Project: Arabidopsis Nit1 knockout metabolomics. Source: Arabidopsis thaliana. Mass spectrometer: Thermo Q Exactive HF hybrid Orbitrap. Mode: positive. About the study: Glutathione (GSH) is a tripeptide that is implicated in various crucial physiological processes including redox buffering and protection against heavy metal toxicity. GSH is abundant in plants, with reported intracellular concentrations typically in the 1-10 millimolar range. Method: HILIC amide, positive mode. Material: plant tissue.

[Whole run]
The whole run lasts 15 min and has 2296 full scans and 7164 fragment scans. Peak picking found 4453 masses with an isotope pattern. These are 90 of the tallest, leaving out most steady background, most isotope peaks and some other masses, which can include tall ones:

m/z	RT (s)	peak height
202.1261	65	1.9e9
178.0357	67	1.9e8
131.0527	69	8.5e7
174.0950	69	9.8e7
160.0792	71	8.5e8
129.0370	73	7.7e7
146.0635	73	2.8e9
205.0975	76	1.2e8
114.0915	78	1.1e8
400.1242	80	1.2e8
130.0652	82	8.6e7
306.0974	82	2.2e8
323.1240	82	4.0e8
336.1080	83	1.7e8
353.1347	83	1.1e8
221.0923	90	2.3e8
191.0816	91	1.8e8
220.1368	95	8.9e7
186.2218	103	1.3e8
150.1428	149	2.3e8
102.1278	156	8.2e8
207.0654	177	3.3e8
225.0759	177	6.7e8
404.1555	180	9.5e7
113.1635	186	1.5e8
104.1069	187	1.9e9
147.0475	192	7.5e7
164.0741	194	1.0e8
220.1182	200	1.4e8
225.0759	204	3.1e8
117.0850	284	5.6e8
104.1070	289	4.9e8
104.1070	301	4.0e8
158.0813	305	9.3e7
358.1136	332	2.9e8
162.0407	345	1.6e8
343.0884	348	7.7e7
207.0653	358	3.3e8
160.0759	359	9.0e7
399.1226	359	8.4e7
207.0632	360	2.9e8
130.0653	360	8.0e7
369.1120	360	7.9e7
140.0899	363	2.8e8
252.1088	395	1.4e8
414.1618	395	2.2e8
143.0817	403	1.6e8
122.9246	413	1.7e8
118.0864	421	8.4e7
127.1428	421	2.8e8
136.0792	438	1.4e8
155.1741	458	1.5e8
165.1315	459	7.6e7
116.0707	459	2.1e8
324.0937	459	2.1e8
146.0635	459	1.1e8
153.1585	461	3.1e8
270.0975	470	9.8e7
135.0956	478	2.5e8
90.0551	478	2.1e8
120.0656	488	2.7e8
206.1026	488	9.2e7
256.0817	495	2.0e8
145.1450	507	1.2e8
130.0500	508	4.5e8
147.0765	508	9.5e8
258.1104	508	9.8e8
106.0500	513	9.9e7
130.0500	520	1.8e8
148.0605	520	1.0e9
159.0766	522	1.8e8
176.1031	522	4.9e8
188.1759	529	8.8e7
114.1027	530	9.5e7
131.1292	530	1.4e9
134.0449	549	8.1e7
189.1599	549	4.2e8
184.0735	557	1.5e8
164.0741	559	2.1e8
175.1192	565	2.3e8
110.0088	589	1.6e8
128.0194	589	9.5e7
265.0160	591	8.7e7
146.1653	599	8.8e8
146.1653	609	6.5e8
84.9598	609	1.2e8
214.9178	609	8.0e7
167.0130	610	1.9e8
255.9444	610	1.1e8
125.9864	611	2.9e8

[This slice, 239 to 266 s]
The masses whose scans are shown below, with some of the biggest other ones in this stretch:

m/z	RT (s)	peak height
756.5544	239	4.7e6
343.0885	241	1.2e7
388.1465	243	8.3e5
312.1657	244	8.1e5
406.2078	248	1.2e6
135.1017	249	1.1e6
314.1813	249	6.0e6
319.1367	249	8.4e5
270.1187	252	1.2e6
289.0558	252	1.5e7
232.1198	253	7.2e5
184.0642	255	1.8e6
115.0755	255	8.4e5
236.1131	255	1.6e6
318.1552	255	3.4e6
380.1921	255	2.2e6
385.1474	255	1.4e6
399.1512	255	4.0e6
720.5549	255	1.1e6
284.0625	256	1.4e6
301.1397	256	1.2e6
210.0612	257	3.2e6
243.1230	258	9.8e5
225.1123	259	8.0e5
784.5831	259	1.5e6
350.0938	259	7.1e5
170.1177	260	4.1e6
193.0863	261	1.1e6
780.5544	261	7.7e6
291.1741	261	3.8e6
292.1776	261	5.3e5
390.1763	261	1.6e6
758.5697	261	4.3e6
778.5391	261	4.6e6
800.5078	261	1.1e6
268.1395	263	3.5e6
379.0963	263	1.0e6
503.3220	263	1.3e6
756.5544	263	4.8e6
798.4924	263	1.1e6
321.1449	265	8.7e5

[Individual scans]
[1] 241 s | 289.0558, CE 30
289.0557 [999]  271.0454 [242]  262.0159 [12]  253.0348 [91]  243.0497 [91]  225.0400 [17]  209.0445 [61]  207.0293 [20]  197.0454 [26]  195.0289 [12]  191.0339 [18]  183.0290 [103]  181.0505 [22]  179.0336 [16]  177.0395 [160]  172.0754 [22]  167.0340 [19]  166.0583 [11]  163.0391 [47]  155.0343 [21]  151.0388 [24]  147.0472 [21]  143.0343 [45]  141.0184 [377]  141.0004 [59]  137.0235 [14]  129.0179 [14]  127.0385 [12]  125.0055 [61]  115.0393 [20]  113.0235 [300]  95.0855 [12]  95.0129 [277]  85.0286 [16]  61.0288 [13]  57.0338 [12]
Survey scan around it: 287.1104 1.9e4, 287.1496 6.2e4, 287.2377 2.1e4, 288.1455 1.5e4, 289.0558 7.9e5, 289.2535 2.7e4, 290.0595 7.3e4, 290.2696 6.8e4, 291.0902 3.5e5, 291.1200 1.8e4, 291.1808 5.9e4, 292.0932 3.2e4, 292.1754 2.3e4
Likely formula C11H12O9 ([M+H]+, ion C11H13O9+). Estimated probability 0.70.
Assigned peaks:
- m/z 289.0557 C11H13O9+ precursor
- m/z 271.0454 C11H11O8+ (H2O lost)
- m/z 253.0348 C11H9O7+ (2 H2O lost)
- m/z 243.0497 C10H11O7+ (CH2O2 lost)
- m/z 225.0400 C10H9O6+ (CH2O2 + H2O lost)
- m/z 209.0445 C10H9O5+ (CH4O4 lost)
- m/z 207.0293 C10H7O5+
- m/z 197.0454 C9H9O5+ (C2H4O4 lost)
- m/z 191.0339 C10H7O4+
- m/z 183.0290 C8H7O5+
- m/z 181.0505 C9H9O4+
- m/z 179.0336 C9H7O4+
- m/z 177.0395 C6H9O6+
- m/z 167.0340 C8H7O4+
- m/z 163.0391 C9H7O3+
- m/z 155.0343 C7H7O4+
- m/z 151.0388 C8H7O3+
- m/z 143.0343 C6H7O4+
- m/z 141.0184 C6H5O4+
- m/z 115.0393 C5H7O3+
- m/z 113.0235 C5H5O3+
- m/z 95.0129 C5H3O2+
- m/z 85.0286 C4H5O2+

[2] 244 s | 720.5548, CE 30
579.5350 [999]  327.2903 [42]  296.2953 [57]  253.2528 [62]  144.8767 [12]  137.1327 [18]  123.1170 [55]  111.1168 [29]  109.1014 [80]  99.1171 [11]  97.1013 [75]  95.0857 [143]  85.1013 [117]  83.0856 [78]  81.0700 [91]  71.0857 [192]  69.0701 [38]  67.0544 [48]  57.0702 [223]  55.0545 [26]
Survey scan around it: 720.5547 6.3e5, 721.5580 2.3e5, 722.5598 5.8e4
Fragments are those of a phosphatidylethanolamine. Mass fits PE 34:0, C39H78NO8P, as [M+H]+.
Assigned peaks:
- m/z 579.5350 C37H71O4+
- m/z 327.2903 C20H39O3+
- m/z 296.2953 C19H38NO+
- m/z 253.2528 C17H33O+
- m/z 123.1170 C9H15+
- m/z 109.1014 C8H13+
- m/z 97.1013 C7H13+
- m/z 95.0857 C7H11+
- m/z 85.1013 C6H13+
- m/z 83.0856 C6H11+
- m/z 81.0700 C6H9+
- m/z 71.0857 C5H11+
- m/z 67.0544 C5H7+
- m/z 57.0702 C4H9+

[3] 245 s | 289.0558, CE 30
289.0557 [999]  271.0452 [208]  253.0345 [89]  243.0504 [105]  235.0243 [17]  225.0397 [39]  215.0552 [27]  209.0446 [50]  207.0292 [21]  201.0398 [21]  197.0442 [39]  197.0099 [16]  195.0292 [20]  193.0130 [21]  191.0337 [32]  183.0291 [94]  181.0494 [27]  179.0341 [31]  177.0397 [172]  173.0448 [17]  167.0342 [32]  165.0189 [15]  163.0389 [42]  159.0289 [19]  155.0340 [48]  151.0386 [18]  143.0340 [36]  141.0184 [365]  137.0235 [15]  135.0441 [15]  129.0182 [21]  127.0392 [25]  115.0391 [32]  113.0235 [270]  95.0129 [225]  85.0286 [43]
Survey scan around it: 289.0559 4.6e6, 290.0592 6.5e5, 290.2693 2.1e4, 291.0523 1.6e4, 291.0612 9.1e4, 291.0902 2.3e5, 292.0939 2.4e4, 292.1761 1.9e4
Likely formula C11H12O9 ([M+H]+, ion C11H13O9+). Estimated probability 0.72.
Assigned peaks:
- m/z 289.0557 C11H13O9+ precursor
- m/z 271.0452 C11H11O8+ (H2O lost)
- m/z 253.0345 C11H9O7+ (2 H2O lost)
- m/z 243.0504 C10H11O7+ (CH2O2 lost)
- m/z 235.0243 C11H7O6+ (3 H2O lost)
- m/z 225.0397 C10H9O6+ (CH2O2 + H2O lost)
- m/z 215.0552 C9H11O6+ (C2H2O3 lost)
- m/z 209.0446 C10H9O5+ (CH4O4 lost)
- m/z 207.0292 C10H7O5+
- m/z 201.0398 C8H9O6+ (C3H4O3 lost)
- m/z 197.0442 C9H9O5+ (C2H4O4 lost)
- m/z 195.0292 C9H7O5+ (C2H6O4 lost)
- m/z 193.0130 C9H5O5+
- m/z 191.0337 C10H7O4+
- m/z 183.0291 C8H7O5+
- m/z 181.0494 C9H9O4+
- m/z 179.0341 C9H7O4+
- m/z 177.0397 C6H9O6+
- m/z 173.0448 C7H9O5+
- m/z 167.0342 C8H7O4+
- m/z 165.0189 C8H5O4+
- m/z 163.0389 C9H7O3+
- m/z 159.0289 C6H7O5+
- m/z 155.0340 C7H7O4+
- m/z 151.0386 C8H7O3+
- m/z 143.0340 C6H7O4+
- m/z 141.0184 C6H5O4+
- m/z 137.0235 C7H5O3+
- m/z 135.0441 C8H7O2+
- m/z 129.0182 C5H5O4+
- m/z 127.0392 C6H7O3+
- m/z 115.0391 C5H7O3+
- m/z 113.0235 C5H5O3+
- m/z 95.0129 C5H3O2+
- m/z 85.0286 C4H5O2+

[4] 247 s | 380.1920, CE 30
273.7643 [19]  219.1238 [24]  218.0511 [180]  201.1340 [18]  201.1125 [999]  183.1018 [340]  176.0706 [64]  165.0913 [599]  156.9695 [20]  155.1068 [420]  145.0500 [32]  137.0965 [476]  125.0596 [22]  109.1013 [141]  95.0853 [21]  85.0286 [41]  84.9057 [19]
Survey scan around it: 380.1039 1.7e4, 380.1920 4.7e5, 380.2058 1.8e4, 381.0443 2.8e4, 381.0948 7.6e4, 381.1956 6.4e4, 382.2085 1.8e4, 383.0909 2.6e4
Likely formula C16H26O9 ([M+NH4]+, ion C16H30NO9+). Estimated probability 0.99.
Assigned peaks:
- m/z 218.0511 C4H12NO9+
- m/z 201.1125 C10H17O4+
- m/z 183.1018 C10H15O3+
- m/z 176.0706 C10H10NO2+
- m/z 165.0913 C10H13O2+
- m/z 155.1068 C9H15O2+
- m/z 137.0965 C9H13O+
- m/z 109.1013 C8H13+
- m/z 85.0286 C4H5O2+

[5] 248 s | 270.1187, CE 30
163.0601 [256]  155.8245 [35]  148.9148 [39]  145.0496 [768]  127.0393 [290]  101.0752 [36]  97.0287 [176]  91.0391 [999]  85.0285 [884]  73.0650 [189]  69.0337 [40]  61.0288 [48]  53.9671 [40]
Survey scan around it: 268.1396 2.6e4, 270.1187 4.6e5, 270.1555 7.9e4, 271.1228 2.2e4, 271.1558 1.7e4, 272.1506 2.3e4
Likely formula C9H16O8 ([M+NH4]+, ion C9H20NO8+). Estimated probability 0.99.
Assigned peaks:
- m/z 163.0601 C6H11O5+
- m/z 145.0496 C6H9O4+
- m/z 127.0393 C6H7O3+
- m/z 97.0287 C5H5O2+
- m/z 91.0391 C3H7O3+
- m/z 85.0285 C4H5O2+
- m/z 73.0650 C4H9O+
- m/z 61.0288 C2H5O2+

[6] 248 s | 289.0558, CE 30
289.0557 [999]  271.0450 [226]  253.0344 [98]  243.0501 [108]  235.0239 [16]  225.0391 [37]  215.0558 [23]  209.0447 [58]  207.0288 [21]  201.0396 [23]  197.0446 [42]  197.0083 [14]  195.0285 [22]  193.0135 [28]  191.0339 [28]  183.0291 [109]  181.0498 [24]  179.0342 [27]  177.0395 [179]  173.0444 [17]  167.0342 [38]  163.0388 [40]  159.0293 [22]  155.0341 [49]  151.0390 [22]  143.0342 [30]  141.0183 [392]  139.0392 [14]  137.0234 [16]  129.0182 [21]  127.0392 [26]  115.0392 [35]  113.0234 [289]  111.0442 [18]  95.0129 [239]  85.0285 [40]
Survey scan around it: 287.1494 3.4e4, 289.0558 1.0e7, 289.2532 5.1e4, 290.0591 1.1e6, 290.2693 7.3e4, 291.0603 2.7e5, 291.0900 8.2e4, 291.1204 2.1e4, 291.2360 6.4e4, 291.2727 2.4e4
Likely formula C11H12O9 ([M+H]+, ion C11H13O9+). Estimated probability 0.72.
Assigned peaks:
- m/z 289.0557 C11H13O9+ precursor
- m/z 271.0450 C11H11O8+ (H2O lost)
- m/z 253.0344 C11H9O7+ (2 H2O lost)
- m/z 243.0501 C10H11O7+ (CH2O2 lost)
- m/z 225.0391 C10H9O6+ (CH2O2 + H2O lost)
- m/z 215.0558 C9H11O6+ (C2H2O3 lost)
- m/z 209.0447 C10H9O5+ (CH4O4 lost)
- m/z 207.0288 C10H7O5+
- m/z 201.0396 C8H9O6+ (C3H4O3 lost)
- m/z 197.0446 C9H9O5+ (C2H4O4 lost)
- m/z 195.0285 C9H7O5+ (C2H6O4 lost)
- m/z 193.0135 C9H5O5+
- m/z 191.0339 C10H7O4+
- m/z 183.0291 C8H7O5+
- m/z 181.0498 C9H9O4+
- m/z 179.0342 C9H7O4+
- m/z 177.0395 C6H9O6+
- m/z 173.0444 C7H9O5+
- m/z 167.0342 C8H7O4+
- m/z 163.0388 C9H7O3+
- m/z 159.0293 C6H7O5+
- m/z 155.0341 C7H7O4+
- m/z 151.0390 C8H7O3+
- m/z 143.0342 C6H7O4+
- m/z 141.0183 C6H5O4+
- m/z 137.0234 C7H5O3+
- m/z 129.0182 C5H5O4+
- m/z 127.0392 C6H7O3+
- m/z 115.0392 C5H7O3+
- m/z 113.0234 C5H5O3+
- m/z 111.0442 C6H7O2+
- m/z 95.0129 C5H3O2+
- m/z 85.0285 C4H5O2+

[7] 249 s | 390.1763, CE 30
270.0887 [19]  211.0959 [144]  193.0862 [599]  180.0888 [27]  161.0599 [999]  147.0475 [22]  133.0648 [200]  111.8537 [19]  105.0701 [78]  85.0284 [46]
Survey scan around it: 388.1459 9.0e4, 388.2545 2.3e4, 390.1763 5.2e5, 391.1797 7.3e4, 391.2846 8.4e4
[M+NH4]+ of Syringin (C17H24O9); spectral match. COc1cc(C=CCO)cc(OC)c1OC1OC(CO)C(O)C(O)C1O Isomers are not excluded. Compound class: Organooxygen compounds.
Assigned peaks:
- m/z 211.0959 C11H15O4+
- m/z 193.0862 C11H13O3+
- m/z 161.0599 C10H9O2+
- m/z 133.0648 C9H9O+
- m/z 105.0701 C8H9+
- m/z 85.0284 C4H5O2+

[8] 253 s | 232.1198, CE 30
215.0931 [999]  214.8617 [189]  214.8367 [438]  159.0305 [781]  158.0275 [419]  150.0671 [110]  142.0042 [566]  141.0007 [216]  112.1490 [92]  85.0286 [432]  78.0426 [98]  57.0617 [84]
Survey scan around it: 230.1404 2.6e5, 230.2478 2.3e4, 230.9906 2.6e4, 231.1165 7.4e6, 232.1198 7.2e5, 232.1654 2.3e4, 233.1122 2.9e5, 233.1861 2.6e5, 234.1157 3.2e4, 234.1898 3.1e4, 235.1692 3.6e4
Mass differences fit NH3 to 215.0931. Fragments with one fitting formula: 85.0286 C4H5O2+.

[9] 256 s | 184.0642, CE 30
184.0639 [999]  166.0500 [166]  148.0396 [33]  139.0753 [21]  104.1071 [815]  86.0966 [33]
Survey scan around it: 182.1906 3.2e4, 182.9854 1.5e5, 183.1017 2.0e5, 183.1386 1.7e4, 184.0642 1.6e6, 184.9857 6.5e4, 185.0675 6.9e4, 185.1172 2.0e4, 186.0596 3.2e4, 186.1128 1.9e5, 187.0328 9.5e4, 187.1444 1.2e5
Best ion formula, uncertain: C5H14NO4S+. Estimated probability 0.67. Likely class: Organic sulfuric acids and derivatives.
Assigned peaks:
- m/z 184.0639 C5H14NO4S+ precursor
- m/z 104.1071 C5H14NO+ (SO3 lost)
- m/z 86.0966 C5H12N+ (H2O4S lost)
Chance of each structure for C5H13NO4S [M+H]+:
- 0.27 choline sulfate, C[N+](C)(C)CCOS(=O)(=O)[O-]
- 0.09 CCCNCCOS(=O)(=O)O (in silico)
- 0.64 none of these

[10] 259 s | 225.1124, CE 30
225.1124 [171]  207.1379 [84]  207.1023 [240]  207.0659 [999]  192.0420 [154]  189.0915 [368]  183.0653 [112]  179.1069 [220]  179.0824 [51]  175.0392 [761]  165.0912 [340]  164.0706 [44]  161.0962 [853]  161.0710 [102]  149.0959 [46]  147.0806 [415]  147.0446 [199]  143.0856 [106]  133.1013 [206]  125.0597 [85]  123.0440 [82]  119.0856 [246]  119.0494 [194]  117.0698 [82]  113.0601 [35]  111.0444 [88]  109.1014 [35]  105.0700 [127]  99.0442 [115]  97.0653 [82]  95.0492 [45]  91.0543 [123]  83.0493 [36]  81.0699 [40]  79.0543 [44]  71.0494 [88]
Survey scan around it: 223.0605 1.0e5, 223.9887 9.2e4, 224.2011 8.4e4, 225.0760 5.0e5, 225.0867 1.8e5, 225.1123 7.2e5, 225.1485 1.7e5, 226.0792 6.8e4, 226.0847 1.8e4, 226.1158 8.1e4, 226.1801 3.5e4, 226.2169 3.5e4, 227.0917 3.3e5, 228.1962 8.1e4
The ion is C12H17O4+. A better scan would help confirm this. Estimated probability 0.97. The spectrum may be mixed.
Assigned peaks:
- m/z 225.1124 C12H17O4+ precursor
- m/z 207.1023 C12H15O3+ (H2O lost)
- m/z 189.0915 C12H13O2+ (2 H2O lost)
- m/z 183.0653 C9H11O4+ (C3H6 lost)
- m/z 179.1069 C11H15O2+ (CH2O2 lost)
- m/z 165.0912 C10H13O2+ (C2H4O2 lost)
- m/z 161.0962 C11H13O+ (CH2O2 + H2O lost)
- m/z 149.0959 C10H13O+ (C2H4O3 lost)
- m/z 147.0806 C10H11O+ (C2H6O3 lost)
- m/z 147.0446 C9H7O2+
- m/z 143.0856 C11H11+
- m/z 133.1013 C10H13+ (C2H4O4 lost)
- m/z 125.0597 C7H9O2+
- m/z 123.0440 C7H7O2+
- m/z 119.0856 C9H11+
- m/z 119.0494 C8H7O+
- m/z 117.0698 C9H9+
- m/z 111.0444 C6H7O2+
- m/z 105.0700 C8H9+
- m/z 99.0442 C5H7O2+
- m/z 97.0653 C6H9O+
- m/z 95.0492 C6H7O+
- m/z 91.0543 C7H7+
- m/z 79.0543 C6H7+
- m/z 71.0494 C4H7O+

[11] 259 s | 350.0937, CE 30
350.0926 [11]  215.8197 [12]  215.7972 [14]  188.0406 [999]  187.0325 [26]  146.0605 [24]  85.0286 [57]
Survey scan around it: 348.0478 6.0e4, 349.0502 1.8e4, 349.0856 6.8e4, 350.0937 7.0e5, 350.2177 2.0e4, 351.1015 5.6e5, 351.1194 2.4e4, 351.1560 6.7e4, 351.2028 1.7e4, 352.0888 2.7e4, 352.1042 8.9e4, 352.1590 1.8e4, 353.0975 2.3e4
Mass differences fit C6H10O5 to 188.0406. Fragments with one fitting formula: 85.0286 C4H5O2+.

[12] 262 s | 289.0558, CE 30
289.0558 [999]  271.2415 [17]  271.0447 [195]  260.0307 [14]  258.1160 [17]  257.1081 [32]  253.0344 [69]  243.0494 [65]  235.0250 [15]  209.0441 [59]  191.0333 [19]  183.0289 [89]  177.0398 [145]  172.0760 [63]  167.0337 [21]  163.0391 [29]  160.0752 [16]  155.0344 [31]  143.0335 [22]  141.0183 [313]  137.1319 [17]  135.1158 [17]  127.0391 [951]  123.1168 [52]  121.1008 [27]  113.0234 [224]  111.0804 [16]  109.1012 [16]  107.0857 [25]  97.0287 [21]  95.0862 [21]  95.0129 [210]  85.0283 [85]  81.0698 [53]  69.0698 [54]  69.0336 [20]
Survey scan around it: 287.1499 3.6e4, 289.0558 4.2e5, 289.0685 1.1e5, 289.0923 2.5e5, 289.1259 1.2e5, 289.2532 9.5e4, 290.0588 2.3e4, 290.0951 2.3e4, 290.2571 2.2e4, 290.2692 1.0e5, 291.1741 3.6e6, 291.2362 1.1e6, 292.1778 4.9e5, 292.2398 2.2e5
The ion is C11H13O9+. Estimated probability 0.95.
Assigned peaks:
- m/z 289.0558 C11H13O9+ precursor
- m/z 271.0447 C11H11O8+ (H2O lost)
- m/z 253.0344 C11H9O7+ (2 H2O lost)
- m/z 243.0494 C10H11O7+ (CH2O2 lost)
- m/z 209.0441 C10H9O5+ (CH4O4 lost)
- m/z 183.0289 C8H7O5+
- m/z 177.0398 C6H9O6+
- m/z 141.0183 C6H5O4+
- m/z 127.0391 C6H7O3+
- m/z 113.0234 C5H5O3+
- m/z 95.0129 C5H3O2+
- m/z 85.0283 C4H5O2+
- m/z 81.0698 C6H9+
- m/z 69.0698 C5H9+

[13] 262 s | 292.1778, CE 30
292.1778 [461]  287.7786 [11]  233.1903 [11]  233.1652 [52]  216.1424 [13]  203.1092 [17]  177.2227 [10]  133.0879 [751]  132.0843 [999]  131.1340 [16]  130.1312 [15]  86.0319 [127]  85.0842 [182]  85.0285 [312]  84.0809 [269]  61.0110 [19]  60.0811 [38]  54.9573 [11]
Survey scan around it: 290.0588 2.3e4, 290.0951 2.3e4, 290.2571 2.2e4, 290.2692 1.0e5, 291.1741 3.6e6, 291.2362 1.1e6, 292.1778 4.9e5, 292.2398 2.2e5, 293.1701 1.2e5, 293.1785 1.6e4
Likely formula C13H26N2O3S ([M+H]+, ion C13H27N2O3S+). Estimated probability 0.84. Likely class: Carboxylic acids and derivatives. The selected precursor is its M+1 isotope peak.

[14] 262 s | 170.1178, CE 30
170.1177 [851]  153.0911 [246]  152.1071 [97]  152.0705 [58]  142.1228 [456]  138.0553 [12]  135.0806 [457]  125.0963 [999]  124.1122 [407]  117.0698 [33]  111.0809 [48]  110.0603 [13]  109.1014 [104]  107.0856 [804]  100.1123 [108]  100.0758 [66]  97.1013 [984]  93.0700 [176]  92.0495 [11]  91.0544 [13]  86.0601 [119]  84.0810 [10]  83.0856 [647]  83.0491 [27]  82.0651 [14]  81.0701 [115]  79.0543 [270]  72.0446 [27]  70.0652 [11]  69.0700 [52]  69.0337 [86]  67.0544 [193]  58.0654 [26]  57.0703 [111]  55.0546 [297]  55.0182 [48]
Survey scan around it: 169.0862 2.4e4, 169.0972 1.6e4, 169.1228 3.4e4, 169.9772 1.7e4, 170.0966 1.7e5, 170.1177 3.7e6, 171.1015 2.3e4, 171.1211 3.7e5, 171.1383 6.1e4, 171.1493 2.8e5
The ion is C9H16NO2+. Estimated probability 1.00.
Assigned peaks:
- m/z 170.1177 C9H16NO2+ precursor
- m/z 153.0911 C9H13O2+ (NH3 lost)
- m/z 152.1071 C9H14NO+ (H2O lost)
- m/z 142.1228 C8H16NO+ (CO lost)
- m/z 135.0806 C9H11O+ (H2O + NH3 lost)
- m/z 125.0963 C8H13O+ (CH3NO lost)
- m/z 124.1122 C8H14N+ (CH2O2 lost)
- m/z 111.0809 C7H11O+ (C2H5NO lost)
- m/z 109.1014 C8H13+ (CH3NO2 lost)
- m/z 107.0856 C8H11+ (CH5NO2 lost)
- m/z 100.1123 C6H14N+ (C3H2O2 lost)
- m/z 100.0758 C5H10NO+ (C4H6O lost)
- m/z 97.1013 C7H13+ (C2H3NO2 lost)
- m/z 93.0700 C7H9+ (C2H7NO2 lost)
- m/z 86.0601 C4H8NO+ (C5H8O lost)
- m/z 83.0856 C6H11+ (C3H5NO2 lost)
- m/z 81.0701 C6H9+ (C3H7NO2 lost)
- m/z 79.0543 C6H7+ (C3H9NO2 lost)
- m/z 69.0700 C5H9+
- m/z 69.0337 C4H5O+
- m/z 67.0544 C5H7+
- m/z 57.0703 C4H9+
- m/z 55.0546 C4H7+
- m/z 55.0182 C3H3O+

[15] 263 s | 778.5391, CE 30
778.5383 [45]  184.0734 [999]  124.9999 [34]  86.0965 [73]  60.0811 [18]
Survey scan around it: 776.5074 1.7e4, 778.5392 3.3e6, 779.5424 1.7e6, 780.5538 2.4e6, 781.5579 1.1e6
Best ion formula, uncertain: C42H78NNaO8P+. Another ion of the same compound would help confirm this. Estimated probability 0.88.
Assigned peaks:
- m/z 778.5383 C42H78NNaO8P+ precursor
- m/z 86.0965 C5H12N+

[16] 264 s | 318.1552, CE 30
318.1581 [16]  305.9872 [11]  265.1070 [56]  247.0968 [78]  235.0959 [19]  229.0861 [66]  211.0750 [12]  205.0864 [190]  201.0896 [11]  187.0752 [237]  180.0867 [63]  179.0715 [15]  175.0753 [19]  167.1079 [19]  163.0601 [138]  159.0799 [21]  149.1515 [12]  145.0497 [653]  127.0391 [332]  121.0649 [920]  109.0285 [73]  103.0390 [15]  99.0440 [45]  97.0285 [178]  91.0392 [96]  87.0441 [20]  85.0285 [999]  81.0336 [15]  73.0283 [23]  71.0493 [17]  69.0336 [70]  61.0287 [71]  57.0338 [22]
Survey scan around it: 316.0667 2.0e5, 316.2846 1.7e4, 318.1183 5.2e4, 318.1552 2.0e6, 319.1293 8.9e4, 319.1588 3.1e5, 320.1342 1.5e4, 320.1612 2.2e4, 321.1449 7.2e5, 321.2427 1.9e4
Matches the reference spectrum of Salidroside. Formula C14H20O7, ion [M+NH4]+, structure OCC1OC(OCCc2ccc(O)cc2)C(O)C(O)C1O. The spectrum does not separate it from 2-[4-(2-hydroxyethyl)phenoxy]-6-(hydroxymethyl)oxane-3,4,5-triol (OCCc1ccc(OC2OC(CO)C(O)C(O)C2O)cc1).
Assigned peaks:
- m/z 318.1581 C14H24NO7+ precursor
- m/z 247.0968 C14H15O4+
- m/z 235.0959 C13H15O4+
- m/z 229.0861 C14H13O3+
- m/z 205.0864 C12H13O3+
- m/z 187.0752 C12H11O2+
- m/z 175.0753 C11H11O2+
- m/z 163.0601 C6H11O5+
- m/z 159.0799 C11H11O+
- m/z 145.0497 C6H9O4+
- m/z 127.0391 C6H7O3+
- m/z 121.0649 C8H9O+
- m/z 109.0285 C6H5O2+
- m/z 103.0390 C4H7O3+
- m/z 99.0440 C5H7O2+
- m/z 97.0285 C5H5O2+
- m/z 91.0392 C3H7O3+
- m/z 87.0441 C4H7O2+
- m/z 85.0285 C4H5O2+
- m/z 81.0336 C5H5O+
- m/z 73.0283 C3H5O2+
- m/z 71.0493 C4H7O+
- m/z 69.0336 C4H5O+
- m/z 61.0287 C2H5O2+
- m/z 57.0338 C3H5O+

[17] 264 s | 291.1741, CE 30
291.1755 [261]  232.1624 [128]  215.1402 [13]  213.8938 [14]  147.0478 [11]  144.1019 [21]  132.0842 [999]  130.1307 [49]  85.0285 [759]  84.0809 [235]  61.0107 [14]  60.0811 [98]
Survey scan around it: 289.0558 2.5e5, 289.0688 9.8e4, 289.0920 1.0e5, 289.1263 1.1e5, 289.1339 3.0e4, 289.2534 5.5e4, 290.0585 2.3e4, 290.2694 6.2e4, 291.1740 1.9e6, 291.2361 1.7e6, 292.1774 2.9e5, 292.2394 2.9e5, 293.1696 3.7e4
Likely formula C13H26N2O3S ([M+H]+, ion C13H27N2O3S+). Estimated probability 0.93. Likely class: Carboxylic acids and derivatives. A better scan would help confirm this.
Assigned peaks:
- m/z 291.1755 C13H27N2O3S+ precursor
- m/z 132.0842 C6H14NS+
- m/z 85.0285 C4H5O2+
- m/z 84.0809 C5H10N+
- m/z 60.0811 C3H10N+

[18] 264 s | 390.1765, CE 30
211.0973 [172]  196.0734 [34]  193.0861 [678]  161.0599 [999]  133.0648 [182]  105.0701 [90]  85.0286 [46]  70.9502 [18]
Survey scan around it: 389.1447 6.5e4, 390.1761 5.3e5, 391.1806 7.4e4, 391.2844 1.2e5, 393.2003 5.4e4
[M+NH4]+ of Syringin (C17H24O9); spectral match. COc1cc(C=CCO)cc(OC)c1OC1OC(CO)C(O)C(O)C1O Regioisomers cannot be ruled out by MS2.
Assigned peaks:
- m/z 211.0973 C11H15O4+
- m/z 193.0861 C11H13O3+
- m/z 161.0599 C10H9O2+
- m/z 133.0648 C9H9O+
- m/z 105.0701 C8H9+
- m/z 85.0286 C4H5O2+

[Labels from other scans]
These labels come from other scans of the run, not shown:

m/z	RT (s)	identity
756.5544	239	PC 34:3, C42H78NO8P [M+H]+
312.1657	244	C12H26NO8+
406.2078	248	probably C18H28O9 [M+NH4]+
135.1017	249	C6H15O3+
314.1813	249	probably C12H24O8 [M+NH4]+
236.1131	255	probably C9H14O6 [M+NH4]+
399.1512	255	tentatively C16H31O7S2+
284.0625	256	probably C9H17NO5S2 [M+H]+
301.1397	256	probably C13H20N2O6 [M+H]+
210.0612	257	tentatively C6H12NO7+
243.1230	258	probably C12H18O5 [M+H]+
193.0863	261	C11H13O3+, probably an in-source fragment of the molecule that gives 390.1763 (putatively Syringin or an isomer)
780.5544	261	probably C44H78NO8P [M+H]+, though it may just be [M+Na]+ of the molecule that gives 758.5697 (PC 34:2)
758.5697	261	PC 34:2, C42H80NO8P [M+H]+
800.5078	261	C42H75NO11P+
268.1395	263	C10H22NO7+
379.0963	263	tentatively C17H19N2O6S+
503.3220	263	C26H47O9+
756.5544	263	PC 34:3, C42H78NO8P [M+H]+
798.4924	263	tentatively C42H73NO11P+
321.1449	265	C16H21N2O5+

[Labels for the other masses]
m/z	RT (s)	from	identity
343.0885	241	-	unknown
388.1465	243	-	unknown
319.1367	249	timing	probably [M+Na]+ of the molecule that gives 314.1813 (C12H24O8)
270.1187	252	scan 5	probably C9H16O8 [M+NH4]+
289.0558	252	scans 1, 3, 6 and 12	probably C11H12O9 [M+H]+
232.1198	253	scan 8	unknown
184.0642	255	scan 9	tentatively C5H14NO4S+
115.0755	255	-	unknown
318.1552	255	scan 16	putatively Salidroside or an isomer, C14H20O7 [M+NH4]+
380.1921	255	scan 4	probably C16H26O9 [M+NH4]+
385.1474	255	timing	probably [M+Na]+ of the molecule that gives 380.1921 (C16H26O9)
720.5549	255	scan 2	PE 34:0, C39H78NO8P [M+H]+
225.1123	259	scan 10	probably C12H17O4+ (the spectrum may be mixed)
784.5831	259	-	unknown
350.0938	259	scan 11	unknown
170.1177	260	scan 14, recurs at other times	C9H16NO2+ (perhaps background, or a peak's tail)
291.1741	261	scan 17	probably C13H26N2O3S [M+H]+
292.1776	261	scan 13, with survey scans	probably an isotope peak of 291.1741
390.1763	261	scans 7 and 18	putatively Syringin or an isomer, C17H24O9 [M+NH4]+
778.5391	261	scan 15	tentatively C42H78NNaO8P+

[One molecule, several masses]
- At 249 s, 2 masses probably come from one molecule, C12H24O8: 314.1813 [M+NH4]+ and 319.1367 [M+Na]+.
- At 255 s, 2 masses probably come from one molecule, C16H26O9: 380.1921 [M+NH4]+ and 385.1474 [M+Na]+.
- At 261 s, 2 masses probably come from one molecule, putatively Syringin or an isomer (C17H24O9): 390.1763 [M+NH4]+ and 193.0863 fragment.